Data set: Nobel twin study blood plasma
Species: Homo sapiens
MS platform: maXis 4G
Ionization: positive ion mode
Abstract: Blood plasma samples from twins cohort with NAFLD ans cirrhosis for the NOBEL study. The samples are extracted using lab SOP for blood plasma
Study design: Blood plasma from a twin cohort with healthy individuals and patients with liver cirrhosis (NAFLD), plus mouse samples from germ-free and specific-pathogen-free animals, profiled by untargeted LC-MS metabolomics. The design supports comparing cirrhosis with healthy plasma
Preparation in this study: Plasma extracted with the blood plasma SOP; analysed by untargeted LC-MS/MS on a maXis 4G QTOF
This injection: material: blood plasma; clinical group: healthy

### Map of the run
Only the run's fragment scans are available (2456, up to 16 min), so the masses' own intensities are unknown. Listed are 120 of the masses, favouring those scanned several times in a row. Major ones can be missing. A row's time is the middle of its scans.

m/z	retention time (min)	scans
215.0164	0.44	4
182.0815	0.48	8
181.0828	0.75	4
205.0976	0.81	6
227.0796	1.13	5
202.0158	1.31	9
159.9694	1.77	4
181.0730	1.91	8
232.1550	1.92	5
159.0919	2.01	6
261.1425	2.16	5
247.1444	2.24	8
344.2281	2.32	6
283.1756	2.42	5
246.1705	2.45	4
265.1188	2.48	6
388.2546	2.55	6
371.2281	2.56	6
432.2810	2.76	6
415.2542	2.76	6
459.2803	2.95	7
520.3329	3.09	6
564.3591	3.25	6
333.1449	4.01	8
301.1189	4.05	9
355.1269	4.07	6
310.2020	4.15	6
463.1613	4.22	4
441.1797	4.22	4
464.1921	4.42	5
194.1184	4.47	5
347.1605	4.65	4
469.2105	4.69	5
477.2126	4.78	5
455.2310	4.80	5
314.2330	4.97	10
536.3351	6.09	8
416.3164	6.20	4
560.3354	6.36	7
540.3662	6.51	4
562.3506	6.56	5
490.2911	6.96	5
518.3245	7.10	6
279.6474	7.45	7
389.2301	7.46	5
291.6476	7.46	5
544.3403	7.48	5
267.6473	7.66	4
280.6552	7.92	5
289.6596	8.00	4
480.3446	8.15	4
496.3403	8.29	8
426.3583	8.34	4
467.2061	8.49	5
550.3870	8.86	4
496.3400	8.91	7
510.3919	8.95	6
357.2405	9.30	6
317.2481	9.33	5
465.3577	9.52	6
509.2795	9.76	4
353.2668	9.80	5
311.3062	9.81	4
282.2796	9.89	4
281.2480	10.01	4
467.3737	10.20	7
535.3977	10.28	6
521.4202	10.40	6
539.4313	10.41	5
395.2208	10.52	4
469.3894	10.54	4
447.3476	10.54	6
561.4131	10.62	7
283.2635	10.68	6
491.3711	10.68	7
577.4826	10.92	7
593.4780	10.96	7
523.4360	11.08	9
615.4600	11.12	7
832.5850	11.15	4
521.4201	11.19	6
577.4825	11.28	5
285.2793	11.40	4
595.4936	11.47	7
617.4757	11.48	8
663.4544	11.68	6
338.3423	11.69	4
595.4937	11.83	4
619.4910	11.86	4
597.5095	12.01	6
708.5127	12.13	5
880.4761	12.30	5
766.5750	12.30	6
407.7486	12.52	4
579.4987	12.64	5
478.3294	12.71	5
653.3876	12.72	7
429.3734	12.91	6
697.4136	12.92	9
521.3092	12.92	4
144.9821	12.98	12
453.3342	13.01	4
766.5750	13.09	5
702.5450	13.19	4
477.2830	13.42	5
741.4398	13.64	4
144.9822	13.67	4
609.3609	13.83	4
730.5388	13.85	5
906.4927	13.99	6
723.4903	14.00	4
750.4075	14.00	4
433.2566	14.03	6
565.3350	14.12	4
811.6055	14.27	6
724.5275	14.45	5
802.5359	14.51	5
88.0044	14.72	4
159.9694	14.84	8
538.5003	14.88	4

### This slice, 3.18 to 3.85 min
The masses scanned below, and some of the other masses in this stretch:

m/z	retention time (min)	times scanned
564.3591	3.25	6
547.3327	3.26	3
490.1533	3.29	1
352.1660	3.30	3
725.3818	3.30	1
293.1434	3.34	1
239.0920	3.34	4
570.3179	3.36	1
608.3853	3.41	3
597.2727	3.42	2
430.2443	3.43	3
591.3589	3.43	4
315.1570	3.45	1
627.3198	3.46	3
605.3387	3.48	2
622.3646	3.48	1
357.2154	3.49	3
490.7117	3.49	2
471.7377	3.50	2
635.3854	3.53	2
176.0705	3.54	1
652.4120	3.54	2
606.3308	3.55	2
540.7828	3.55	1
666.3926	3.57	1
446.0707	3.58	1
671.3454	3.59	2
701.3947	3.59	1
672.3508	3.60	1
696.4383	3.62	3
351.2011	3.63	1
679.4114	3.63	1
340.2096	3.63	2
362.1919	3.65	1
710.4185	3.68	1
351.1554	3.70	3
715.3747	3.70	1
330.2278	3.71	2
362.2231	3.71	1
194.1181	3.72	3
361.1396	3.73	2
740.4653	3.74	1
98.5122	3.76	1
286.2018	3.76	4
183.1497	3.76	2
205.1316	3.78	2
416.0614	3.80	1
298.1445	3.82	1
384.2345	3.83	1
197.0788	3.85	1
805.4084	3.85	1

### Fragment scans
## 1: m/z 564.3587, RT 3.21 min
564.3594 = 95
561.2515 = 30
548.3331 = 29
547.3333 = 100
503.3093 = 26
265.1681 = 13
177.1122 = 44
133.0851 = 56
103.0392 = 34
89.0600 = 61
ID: dodecaethylene glycol, OCCOCCOCCOCCOCCOCCOCCOCCOCCOCCOCCOCCO or a close isomer (C24H50O13, [M+NH4]+). Likely class: Organooxygen compounds.
Structure candidates for C24H50O13 [M+NH4]+, most likely first: dodecaethylene glycol, OCCOCCOCCOCCOCCOCCOCCOCCOCCOCCOCCOCCO, p=47% | not listed, p=53%
Assigned peaks: 564.3594 C24H54NO13+ (precursor) | 547.3333 C24H51O13+ (loss of NH3) | 265.1681 C15H23NO3+• | 177.1122 C8H17O4+ | 103.0392 C4H7O3+ | 89.0600 C4H9O2+

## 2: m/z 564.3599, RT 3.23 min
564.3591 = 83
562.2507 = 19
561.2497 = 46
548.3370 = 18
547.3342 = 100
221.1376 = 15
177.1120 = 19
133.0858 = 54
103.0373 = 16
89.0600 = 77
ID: Tentatively dodecaethylene glycol, OCCOCCOCCOCCOCCOCCOCCOCCOCCOCCOCCOCCO (C24H50O13, [M+NH4]+). Likely class: Organooxygen compounds.
Structure candidates for C24H50O13 [M+NH4]+, most likely first: dodecaethylene glycol, OCCOCCOCCOCCOCCOCCOCCOCCOCCOCCOCCOCCO, p=56% | not listed, p=44%
Assigned peaks: 564.3591 C24H54NO13+ (precursor) | 547.3342 C24H51O13+ (loss of NH3) | 221.1376 C10H21O5+ | 177.1120 C8H17O4+ | 133.0858 C6H13O3+ | 89.0600 C4H9O2+

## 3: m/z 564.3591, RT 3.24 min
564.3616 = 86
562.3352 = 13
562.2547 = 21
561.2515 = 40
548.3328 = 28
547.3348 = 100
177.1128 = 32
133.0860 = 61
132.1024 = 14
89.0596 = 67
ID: Tentatively dodecaethylene glycol, OCCOCCOCCOCCOCCOCCOCCOCCOCCOCCOCCOCCO (C24H50O13, [M+NH4]+). Likely class: Organooxygen compounds.
Structure candidates for C24H50O13 [M+NH4]+, most likely first: dodecaethylene glycol, OCCOCCOCCOCCOCCOCCOCCOCCOCCOCCOCCOCCO, p=57% | not listed, p=43%
Assigned peaks: 564.3616 C24H54NO13+ (precursor) | 547.3348 C24H51O13+ (loss of NH3) | 177.1128 C8H17O4+ | 133.0860 C6H13O3+ | 89.0596 C4H9O2+

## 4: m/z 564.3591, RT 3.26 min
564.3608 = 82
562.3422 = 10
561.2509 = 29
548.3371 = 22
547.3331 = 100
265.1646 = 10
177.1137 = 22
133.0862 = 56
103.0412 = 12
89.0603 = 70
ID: Tentatively dodecaethylene glycol, OCCOCCOCCOCCOCCOCCOCCOCCOCCOCCOCCOCCO (C24H50O13, [M+NH4]+). Likely class: Organooxygen compounds.
Structure candidates for C24H50O13 [M+NH4]+, most likely first: dodecaethylene glycol, OCCOCCOCCOCCOCCOCCOCCOCCOCCOCCOCCOCCO, p=56% | not listed, p=44%
Assigned peaks: 564.3608 C24H54NO13+ (precursor) | 547.3331 C24H51O13+ (loss of NH3) | 265.1646 C12H25O6+ | 133.0862 C6H13O3+ | 89.0603 C4H9O2+

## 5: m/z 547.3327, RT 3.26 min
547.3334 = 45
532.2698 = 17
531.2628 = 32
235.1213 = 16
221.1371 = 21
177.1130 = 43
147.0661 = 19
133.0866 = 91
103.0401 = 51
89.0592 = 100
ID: Appears at about the same time as scan 1, and together they fit one molecule, C24H50O13, as [M+NH4]+ there and [M+H]+ here. Going by this scan only: Fragments with one fitting formula: 133.0866 C6H13O3+, 89.0592 C4H9O2+. Often a marker: 133.0866 (polyethylene glycol unit), 89.0592 (polyethylene glycol unit); isomers are possible.

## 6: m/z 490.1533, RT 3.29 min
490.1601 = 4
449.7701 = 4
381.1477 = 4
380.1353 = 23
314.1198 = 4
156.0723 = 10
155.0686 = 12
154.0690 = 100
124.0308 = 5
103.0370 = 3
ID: C24H28NO8S+; most likely C24H27NO8S as [M+H]+. No structure assigned. Likely class: Organooxygen compounds.
Structure candidates for C24H27NO8S [M+H]+, most likely first: 4-Hydroxy duloxetine glucuronide, CNCCC(Oc1ccc(OC2OC(C(=O)O)C(O)C(O)C2O)c2ccccc12)c1cccs1, p=39% | CNCCC(Oc1cccc2c(OC3OC(C(=O)O)C(O)C(O)C3O)cccc12)c1cccs1, p=12% | CNCCC(Oc1cccc2cc(OC3OC(C(=O)O)C(O)C(O)C3O)ccc12)c1cccs1, p=9% | not listed, p=40%
Assigned peaks: 380.1353 C18H22NO8+ | 154.0690 C8H12NS+

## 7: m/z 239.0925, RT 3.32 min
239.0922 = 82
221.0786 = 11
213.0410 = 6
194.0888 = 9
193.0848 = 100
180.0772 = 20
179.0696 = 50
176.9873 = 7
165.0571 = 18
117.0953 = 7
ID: Ion formula C12H15O5+; adduct and structure open. A better scan would help confirm this.

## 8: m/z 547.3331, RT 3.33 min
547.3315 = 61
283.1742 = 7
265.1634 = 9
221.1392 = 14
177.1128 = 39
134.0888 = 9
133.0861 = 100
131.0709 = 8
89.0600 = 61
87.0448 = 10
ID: Elutes with scan 1, and together they fit one molecule, C24H50O13, as [M+NH4]+ there and [M+H]+ here. [M+H]+ of C24H50O13; probably dodecaethylene glycol, OCCOCCOCCOCCOCCOCCOCCOCCOCCOCCOCCOCCO or a near isomer. Likely class: Organooxygen compounds.
Structure candidates for C24H50O13 [M+H]+, most likely first: dodecaethylene glycol, OCCOCCOCCOCCOCCOCCOCCOCCOCCOCCOCCOCCO, p=35% | not listed, p=65%
Assigned peaks: 547.3315 C24H51O13+ (precursor) | 221.1392 C10H21O5+ | 177.1128 C8H17O4+ | 133.0861 C6H13O3+ | 131.0709 C6H11O3+ | 89.0600 C4H9O2+ | 87.0448 C4H7O2+

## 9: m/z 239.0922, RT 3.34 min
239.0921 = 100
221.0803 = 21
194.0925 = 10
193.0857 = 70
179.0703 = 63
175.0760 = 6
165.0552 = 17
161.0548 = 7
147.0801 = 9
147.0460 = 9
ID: C12H15O5+; most likely C12H14O5 as [M+H]+. No structure assigned. A better scan would help confirm this.
Structure candidates for C12H14O5 [M+H]+, most likely first: 3-carboxy-4-methyl-5-propylene-2-furanpropanoic acid, CC=Cc1oc(CCC(=O)O)c(C(=O)O)c1C, p=36% | 3,4-dimethyl-5-carboxyethyl-2-furanacrylic acid, Cc1c(C=CC(=O)O)oc(CCC(=O)O)c1C, p=4% | not listed, p=60%
Assigned peaks: 239.0921 C12H15O5+ (precursor) | 221.0803 C12H13O4+ (loss of H2O) | 193.0857 C11H13O3+ (loss of CH2O2) | 179.0703 C10H11O3+ (loss of C2H4O2) | 175.0760 C11H11O2+ (loss of CH2O2 + H2O) | 165.0552 C9H9O3+ (loss of C3H6O2) | 147.0801 C10H11O+ (loss of C2H4O4)

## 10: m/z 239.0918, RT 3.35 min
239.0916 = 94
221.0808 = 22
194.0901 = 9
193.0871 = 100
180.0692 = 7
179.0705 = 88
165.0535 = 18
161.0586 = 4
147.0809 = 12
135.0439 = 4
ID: C12H15O5+; most likely C12H14O5 as [M+H]+. No structure assigned.
Structure candidates for C12H14O5 [M+H]+, most likely first: 3-carboxy-4-methyl-5-propylene-2-furanpropanoic acid, CC=Cc1oc(CCC(=O)O)c(C(=O)O)c1C, p=31% | 3,4-dimethyl-5-carboxyethyl-2-furanacrylic acid, Cc1c(C=CC(=O)O)oc(CCC(=O)O)c1C, p=5% | not listed, p=64%
Assigned peaks: 239.0916 C12H15O5+ (precursor) | 221.0808 C12H13O4+ (loss of H2O) | 193.0871 C11H13O3+ (loss of CH2O2) | 179.0705 C10H11O3+ (loss of C2H4O2) | 147.0809 C10H11O+ (loss of C2H4O4)

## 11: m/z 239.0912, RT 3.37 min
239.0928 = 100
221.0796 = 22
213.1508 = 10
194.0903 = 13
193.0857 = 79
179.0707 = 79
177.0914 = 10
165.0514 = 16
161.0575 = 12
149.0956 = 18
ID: Ion formula C12H15O5+; adduct and structure open.
Assigned peaks: 239.0928 C12H15O5+ (precursor) | 193.0857 C11H13O3+ (loss of CH2O2) | 179.0707 C10H11O3+ (loss of C2H4O2) | 177.0914 C11H13O2+ (loss of CH2O3) | 149.0956 C10H13O+ (loss of C2H2O4)

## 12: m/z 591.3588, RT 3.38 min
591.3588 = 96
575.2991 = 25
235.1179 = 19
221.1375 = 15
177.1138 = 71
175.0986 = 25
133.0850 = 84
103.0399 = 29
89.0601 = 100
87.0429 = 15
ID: [M+H]+ of C26H54O14, probably HO-PEG13-OH, OCCOCCOCCOCCOCCOCCOCCOCCOCCOCCOCCOCCOCCO.

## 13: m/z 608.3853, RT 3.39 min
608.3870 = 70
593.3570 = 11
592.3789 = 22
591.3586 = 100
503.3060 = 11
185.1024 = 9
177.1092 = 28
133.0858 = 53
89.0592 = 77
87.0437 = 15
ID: Elutes with scan 12, and the two masses fit one molecule, C26H54O14, as [M+H]+ there and [M+NH4]+ here. [M+NH4]+ of C26H54O14, probably HO-PEG13-OH, OCCOCCOCCOCCOCCOCCOCCOCCOCCOCCOCCOCCOCCO.
Structure candidates for C26H54O14 [M+NH4]+, most likely first: HO-PEG13-OH, OCCOCCOCCOCCOCCOCCOCCOCCOCCOCCOCCOCCOCCO, p=88% | not listed, p=12%
Assigned peaks: 608.3870 C26H58NO14+ (precursor) | 591.3586 C26H55O14+ (loss of NH3) | 503.3060 C22H47O12+ (*OCCOCCOCCOCCOCCOCCOCCOCCOCCOCCOCCO) | 133.0858 C6H13O3+ (*CCOCCOCCO) | 89.0592 C4H9O2+ (*CCOCCO) | 87.0437 C4H7O2+

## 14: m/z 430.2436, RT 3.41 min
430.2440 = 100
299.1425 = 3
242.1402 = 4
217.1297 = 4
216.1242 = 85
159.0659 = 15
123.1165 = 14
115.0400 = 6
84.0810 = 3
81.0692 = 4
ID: C21H36NO8+; most likely C21H35NO8 as [M+H]+. No structure assigned. Likely class: Carboxylic acids and derivatives.
Structure candidates for C21H35NO8 [M+H]+, most likely first: COC(=O)CCC(=O)OCCN1C(C)(C)CC(OC(=O)CCC(=O)OC)CC1(C)C, p=53% | not listed, p=47%
Assigned peaks: 430.2440 C21H36NO8+ (precursor) | 216.1242 C10H18NO4+ | 159.0659 C7H11O4+ | 123.1165 C9H15+ | 115.0400 C5H7O3+ | 81.0692 C6H9+

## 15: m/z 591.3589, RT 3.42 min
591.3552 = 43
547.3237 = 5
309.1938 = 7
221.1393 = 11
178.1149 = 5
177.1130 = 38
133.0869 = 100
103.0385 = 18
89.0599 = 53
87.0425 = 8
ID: [M+H]+ of C26H54O14, probably HO-PEG13-OH, OCCOCCOCCOCCOCCOCCOCCOCCOCCOCCOCCOCCOCCO. A better scan would help confirm this.
Structure candidates for C26H54O14 [M+H]+, most likely first: HO-PEG13-OH, OCCOCCOCCOCCOCCOCCOCCOCCOCCOCCOCCOCCOCCO, p=79% | not listed, p=21%
Assigned peaks: 591.3552 C26H55O14+ (precursor) | 221.1393 C10H21O5+ (*CCOCCOCCOCCOCCO) | 177.1130 C8H17O4+ (*CCOCCOCCOCCO) | 133.0869 C6H13O3+ (*CCOCCOCCO) | 103.0385 C4H7O3+ | 89.0599 C4H9O2+ (*CCOCCO)

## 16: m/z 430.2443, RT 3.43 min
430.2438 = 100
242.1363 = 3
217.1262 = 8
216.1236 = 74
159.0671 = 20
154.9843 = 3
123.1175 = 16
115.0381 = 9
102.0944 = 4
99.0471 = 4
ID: Best ion formula, uncertain: C21H36NO8+. A better scan would help confirm this.
Assigned peaks: 430.2438 C21H36NO8+ (precursor) | 216.1236 C10H18NO4+ | 159.0671 C10H9NO+• | 123.1175 C9H15+

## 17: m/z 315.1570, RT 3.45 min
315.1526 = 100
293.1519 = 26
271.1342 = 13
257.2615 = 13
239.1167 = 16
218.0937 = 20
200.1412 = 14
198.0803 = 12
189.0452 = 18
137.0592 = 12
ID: Unassigned.

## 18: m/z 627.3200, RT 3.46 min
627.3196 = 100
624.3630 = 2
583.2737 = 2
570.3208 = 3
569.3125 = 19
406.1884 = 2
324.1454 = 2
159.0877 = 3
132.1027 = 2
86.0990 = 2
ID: Best ion formula, uncertain: C26H52NaO15+. Another ion of the same compound would help confirm this.

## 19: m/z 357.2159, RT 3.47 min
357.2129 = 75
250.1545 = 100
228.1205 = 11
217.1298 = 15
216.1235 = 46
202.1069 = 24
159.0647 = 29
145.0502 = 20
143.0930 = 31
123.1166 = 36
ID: Fragments with one fitting formula: 143.0930 C5H11N4O+, 123.1166 C9H15+.

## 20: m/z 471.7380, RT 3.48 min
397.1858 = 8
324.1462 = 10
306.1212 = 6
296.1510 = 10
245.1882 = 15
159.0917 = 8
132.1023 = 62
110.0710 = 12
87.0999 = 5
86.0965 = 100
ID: Fragments with one fitting formula: 159.0917 C10H11N2+, 132.1023 C6H14NO2+, 110.0710 C5H8N3+, 86.0965 C5H12N+. Often a marker: 86.0965 (leucine or isoleucine immonium); isomers are possible.

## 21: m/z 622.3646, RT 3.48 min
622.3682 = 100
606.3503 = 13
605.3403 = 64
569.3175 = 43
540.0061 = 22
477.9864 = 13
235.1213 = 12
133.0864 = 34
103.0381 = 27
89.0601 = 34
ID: Best ion formula, uncertain: C26H56NO15+. Another ion of the same compound would help confirm this.
Assigned peaks: 622.3682 C26H56NO15+ (precursor) | 605.3403 C26H53O15+ (loss of NH3) | 569.3175 C26H49O13+ (loss of 2 H2O + NH3) | 235.1213 C13H17NO3+• | 133.0864 C6H13O3+ | 89.0601 C4H9O2+

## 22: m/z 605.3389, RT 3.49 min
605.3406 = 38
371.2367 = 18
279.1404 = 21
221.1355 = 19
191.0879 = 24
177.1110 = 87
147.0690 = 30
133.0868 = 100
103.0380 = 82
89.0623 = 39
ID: Best ion formula, uncertain: C26H53O15+.

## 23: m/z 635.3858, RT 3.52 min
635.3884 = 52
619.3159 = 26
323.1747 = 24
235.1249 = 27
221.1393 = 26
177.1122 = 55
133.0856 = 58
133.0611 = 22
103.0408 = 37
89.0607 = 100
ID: [M+H]+ of C28H58O15, probably HO-PEG14-OH, OCCOCCOCCOCCOCCOCCOCCOCCOCCOCCOCCOCCOCCOCCO.
Structure candidates for C28H58O15 [M+H]+, most likely first: HO-PEG14-OH, OCCOCCOCCOCCOCCOCCOCCOCCOCCOCCOCCOCCOCCOCCO, p=85% | not listed, p=15%
Assigned peaks: 635.3884 C28H59O15+ (precursor) | 221.1393 C10H21O5+ (*CCOCCOCCOCCOCCO) | 177.1122 C8H17O4+ (*CCOCCOCCOCCO) | 133.0856 C6H13O3+ (*CCOCCOCCO) | 89.0607 C4H9O2+ (*CCOCCO)

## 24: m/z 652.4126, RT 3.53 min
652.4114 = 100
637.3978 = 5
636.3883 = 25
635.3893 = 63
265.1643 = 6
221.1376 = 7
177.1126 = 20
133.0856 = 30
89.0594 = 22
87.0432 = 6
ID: Appears at about the same time as scan 23, and together they fit one molecule, C28H58O15, as [M+H]+ there and [M+NH4]+ here. That would make the ion C28H62NO15+.

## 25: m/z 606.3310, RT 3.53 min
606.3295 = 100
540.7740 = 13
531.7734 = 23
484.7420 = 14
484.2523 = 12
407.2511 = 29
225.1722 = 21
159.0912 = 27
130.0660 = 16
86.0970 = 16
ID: Fragments with one fitting formula: 159.0912 C10H11N2+, 86.0970 C5H12N+. Often a marker: 159.0912 (tryptophan immonium), 86.0970 (leucine or isoleucine immonium); isomers are possible.

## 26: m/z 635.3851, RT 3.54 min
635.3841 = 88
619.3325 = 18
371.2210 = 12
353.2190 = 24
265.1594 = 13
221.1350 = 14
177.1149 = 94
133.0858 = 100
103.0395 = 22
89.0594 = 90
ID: [M+H]+ of C28H58O15, probably HO-PEG14-OH, OCCOCCOCCOCCOCCOCCOCCOCCOCCOCCOCCOCCOCCOCCO. Likely class: Organooxygen compounds.
Structure candidates for C28H58O15 [M+H]+, most likely first: HO-PEG14-OH, OCCOCCOCCOCCOCCOCCOCCOCCOCCOCCOCCOCCOCCOCCO, p=85% | not listed, p=15%
Assigned peaks: 635.3841 C28H59O15+ (precursor) | 265.1594 C19H21O+ | 133.0858 C6H13O3+ (*CCOCCOCCO) | 103.0395 C4H7O3+ | 89.0594 C4H9O2+ (*CCOCCO)

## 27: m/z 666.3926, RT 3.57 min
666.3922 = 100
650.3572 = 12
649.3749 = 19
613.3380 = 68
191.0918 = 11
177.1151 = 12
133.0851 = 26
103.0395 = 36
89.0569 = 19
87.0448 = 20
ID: Fragments with one fitting formula: 103.0395 C4H7O3+.

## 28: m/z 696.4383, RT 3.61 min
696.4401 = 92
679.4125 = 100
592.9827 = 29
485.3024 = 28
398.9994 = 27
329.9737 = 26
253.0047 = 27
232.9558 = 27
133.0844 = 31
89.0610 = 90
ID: [M+NH4]+ of C30H62O16; probably HO-PEG15-OH, OCCOCCOCCOCCOCCOCCOCCOCCOCCOCCOCCOCCOCCOCCOCCO or a near isomer.

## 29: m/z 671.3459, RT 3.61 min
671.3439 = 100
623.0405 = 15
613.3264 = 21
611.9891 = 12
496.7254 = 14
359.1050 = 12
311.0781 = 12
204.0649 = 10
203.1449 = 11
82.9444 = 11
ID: Not annotated.

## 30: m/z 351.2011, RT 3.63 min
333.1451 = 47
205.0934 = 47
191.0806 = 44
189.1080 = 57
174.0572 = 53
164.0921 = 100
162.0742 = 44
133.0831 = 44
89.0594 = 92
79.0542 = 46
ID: Fragments with one fitting formula: 164.0921 C6H14NO4+, 89.0594 C4H9O2+, 79.0542 C6H7+. Often a marker: 89.0594 (polyethylene glycol unit); isomers are possible.

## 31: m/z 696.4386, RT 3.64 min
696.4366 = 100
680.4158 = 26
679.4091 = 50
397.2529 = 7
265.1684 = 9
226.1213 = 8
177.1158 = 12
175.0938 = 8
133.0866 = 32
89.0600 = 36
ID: Best ion formula, uncertain: C30H66NO16+.
Assigned peaks: 696.4366 C30H66NO16+ (precursor) | 679.4091 C30H63O16+ (loss of NH3) | 265.1684 C15H23NO3+• | 177.1158 C11H15NO+• | 133.0866 C6H13O3+ | 89.0600 C4H9O2+

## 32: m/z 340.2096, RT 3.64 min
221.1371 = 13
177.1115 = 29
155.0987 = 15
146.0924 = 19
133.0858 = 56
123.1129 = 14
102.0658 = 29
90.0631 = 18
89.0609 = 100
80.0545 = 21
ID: Fragments with one fitting formula: 146.0924 C5H12N3O2+, 133.0858 C6H13O3+, 102.0658 C3H8N3O+. Often a marker: 133.0858 (polyethylene glycol unit); isomers are possible.

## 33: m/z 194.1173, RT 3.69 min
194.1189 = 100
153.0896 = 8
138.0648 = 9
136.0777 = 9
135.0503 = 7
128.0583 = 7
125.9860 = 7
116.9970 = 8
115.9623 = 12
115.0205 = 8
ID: Best ion formula, uncertain: C11H16NO2+. A better scan would help confirm this.

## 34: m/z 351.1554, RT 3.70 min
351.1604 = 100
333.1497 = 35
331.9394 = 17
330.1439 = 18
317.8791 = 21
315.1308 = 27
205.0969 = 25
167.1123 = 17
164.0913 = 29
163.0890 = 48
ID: Neutral losses: C6H10O4 to 205.0969.

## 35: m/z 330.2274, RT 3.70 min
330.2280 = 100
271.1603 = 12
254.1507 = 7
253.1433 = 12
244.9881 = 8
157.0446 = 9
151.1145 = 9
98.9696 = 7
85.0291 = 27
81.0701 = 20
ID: Best ion formula, uncertain: C17H32NO5+.

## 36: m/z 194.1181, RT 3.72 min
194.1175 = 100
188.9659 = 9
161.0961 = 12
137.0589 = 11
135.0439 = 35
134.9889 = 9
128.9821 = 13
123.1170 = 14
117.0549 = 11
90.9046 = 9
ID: Best ion formula, uncertain: C11H16NO2+.

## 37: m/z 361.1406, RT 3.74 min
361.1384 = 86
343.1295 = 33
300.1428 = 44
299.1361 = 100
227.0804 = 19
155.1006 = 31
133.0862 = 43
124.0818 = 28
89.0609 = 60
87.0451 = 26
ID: Best ion formula, uncertain: C18H21N2O6+. A better scan would help confirm this.

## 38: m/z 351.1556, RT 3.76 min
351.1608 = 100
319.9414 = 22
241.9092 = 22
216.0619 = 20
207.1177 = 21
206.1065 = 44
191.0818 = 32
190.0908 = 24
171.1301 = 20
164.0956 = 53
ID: No confident match or formula.

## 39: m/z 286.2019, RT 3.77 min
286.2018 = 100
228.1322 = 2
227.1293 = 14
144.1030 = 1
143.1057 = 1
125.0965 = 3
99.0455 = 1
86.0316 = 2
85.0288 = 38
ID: Ion formula C15H28NO4+; adduct and structure open. Likely class: Fatty Acyls. A better scan would help confirm this.
Assigned peaks: 286.2018 C15H28NO4+ (precursor) | 125.0965 C8H13O+ | 85.0288 C4H5O2+

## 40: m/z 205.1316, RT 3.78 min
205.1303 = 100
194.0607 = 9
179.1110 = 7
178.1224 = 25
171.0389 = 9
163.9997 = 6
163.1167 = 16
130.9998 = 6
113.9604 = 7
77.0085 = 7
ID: Ion formula C10H18N2NaO+; adduct and structure open. A better scan would help confirm this.

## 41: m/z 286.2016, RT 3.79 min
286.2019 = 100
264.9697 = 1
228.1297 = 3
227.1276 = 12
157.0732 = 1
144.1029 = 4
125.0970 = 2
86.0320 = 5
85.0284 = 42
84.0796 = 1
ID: CAR 8:1, C15H27NO4, [M+H]+; acylcarnitine by its class-specific fragments. The chain is known only by its carbons and double bonds.
Assigned peaks: 286.2019 C15H28NO4+ (precursor) | 227.1276 C12H19O4+ (loss of C3H9N) | 144.1029 C7H14NO2+ | 125.0970 C8H13O+ | 85.0284 C4H5O2+

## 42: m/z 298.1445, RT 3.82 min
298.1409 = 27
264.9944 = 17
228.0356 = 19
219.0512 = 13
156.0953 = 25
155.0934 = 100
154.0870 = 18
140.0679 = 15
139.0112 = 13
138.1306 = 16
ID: Best ion formula, uncertain: C18H20NO3+. A better scan would help confirm this. Some main peaks are unassigned, so the spectrum may be mixed.

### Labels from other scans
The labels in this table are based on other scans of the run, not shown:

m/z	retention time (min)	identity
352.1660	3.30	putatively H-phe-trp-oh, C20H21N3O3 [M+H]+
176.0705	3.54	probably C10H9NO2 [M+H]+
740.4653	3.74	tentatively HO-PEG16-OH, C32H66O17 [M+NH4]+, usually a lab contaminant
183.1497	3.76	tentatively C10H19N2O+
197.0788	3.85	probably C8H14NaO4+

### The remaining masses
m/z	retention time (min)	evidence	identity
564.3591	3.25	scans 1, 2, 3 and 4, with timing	probably [M+NH4]+ of the molecule that gives 547.3327 (likely dodecaethylene glycol or an isomer), usually a lab contaminant
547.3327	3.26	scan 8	likely dodecaethylene glycol or an isomer, C24H50O13 [M+H]+, usually a lab contaminant
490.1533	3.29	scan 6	probably C24H27NO8S [M+H]+
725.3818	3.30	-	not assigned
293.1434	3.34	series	likely an ethoxylated polymer, in a series with steps of C2H4O
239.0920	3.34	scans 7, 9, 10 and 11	probably C12H14O5 [M+H]+
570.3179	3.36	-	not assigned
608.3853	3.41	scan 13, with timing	probably [M+NH4]+ of the molecule that gives 591.3589 (likely HO-PEG13-OH), usually a lab contaminant
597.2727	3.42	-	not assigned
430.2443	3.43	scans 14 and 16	probably C21H35NO8 [M+H]+
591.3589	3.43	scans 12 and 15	likely HO-PEG13-OH, C26H54O14 [M+H]+, usually a lab contaminant
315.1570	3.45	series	likely an ethoxylated polymer, in a series with steps of C2H4O
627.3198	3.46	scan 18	tentatively C26H52NaO15+
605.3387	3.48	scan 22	tentatively C26H53O15+
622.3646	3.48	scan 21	tentatively C26H56NO15+
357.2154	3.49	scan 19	not assigned
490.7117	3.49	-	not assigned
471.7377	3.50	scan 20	not assigned
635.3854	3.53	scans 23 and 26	likely HO-PEG14-OH, C28H58O15 [M+H]+, usually a lab contaminant
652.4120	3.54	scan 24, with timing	probably [M+NH4]+ of the molecule that gives 635.3854 (likely HO-PEG14-OH), usually a lab contaminant
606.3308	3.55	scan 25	not assigned
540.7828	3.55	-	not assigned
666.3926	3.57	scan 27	not assigned
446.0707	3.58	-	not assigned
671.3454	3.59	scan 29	not assigned
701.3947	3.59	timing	probably [M+Na]+ of the molecule that gives 696.4383 (likely HO-PEG15-OH or an isomer), usually a lab contaminant
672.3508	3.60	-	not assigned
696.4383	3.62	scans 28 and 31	likely HO-PEG15-OH or an isomer, C30H62O16 [M+NH4]+, usually a lab contaminant
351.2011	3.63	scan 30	not assigned
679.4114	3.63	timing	probably [M+H]+ of the molecule that gives 696.4383 (likely HO-PEG15-OH or an isomer), usually a lab contaminant
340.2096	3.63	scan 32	not assigned
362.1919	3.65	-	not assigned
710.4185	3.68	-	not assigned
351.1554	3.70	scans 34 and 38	not assigned
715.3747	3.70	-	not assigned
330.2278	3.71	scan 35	tentatively C17H32NO5+
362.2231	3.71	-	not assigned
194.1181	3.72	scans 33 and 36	tentatively C11H16NO2+
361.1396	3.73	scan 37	tentatively C18H21N2O6+
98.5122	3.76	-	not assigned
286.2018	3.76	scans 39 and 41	CAR 8:1, C15H27NO4 [M+H]+
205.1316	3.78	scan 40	probably C10H18N2NaO+
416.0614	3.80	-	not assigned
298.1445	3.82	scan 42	tentatively C18H20NO3+ (the spectrum may be mixed)
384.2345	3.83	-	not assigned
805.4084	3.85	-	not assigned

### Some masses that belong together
- At 3.26 min, 2 masses probably come from one molecule, likely dodecaethylene glycol or an isomer (C24H50O13), usually a lab contaminant: 547.3327 [M+H]+ and 564.3591 [M+NH4]+.
- At 3.43 min, 2 masses probably come from one molecule, likely HO-PEG13-OH (C26H54O14), usually a lab contaminant: 591.3589 [M+H]+ and 608.3853 [M+NH4]+.
- At 3.53 min, 2 masses probably come from one molecule, likely HO-PEG14-OH (C28H58O15), usually a lab contaminant: 635.3854 [M+H]+ and 652.4120 [M+NH4]+.
- At 3.62 min, 3 masses probably come from one molecule, likely HO-PEG15-OH or an isomer (C30H62O16), usually a lab contaminant: 696.4383 [M+NH4]+, 679.4114 [M+H]+ and 701.3947 [M+Na]+.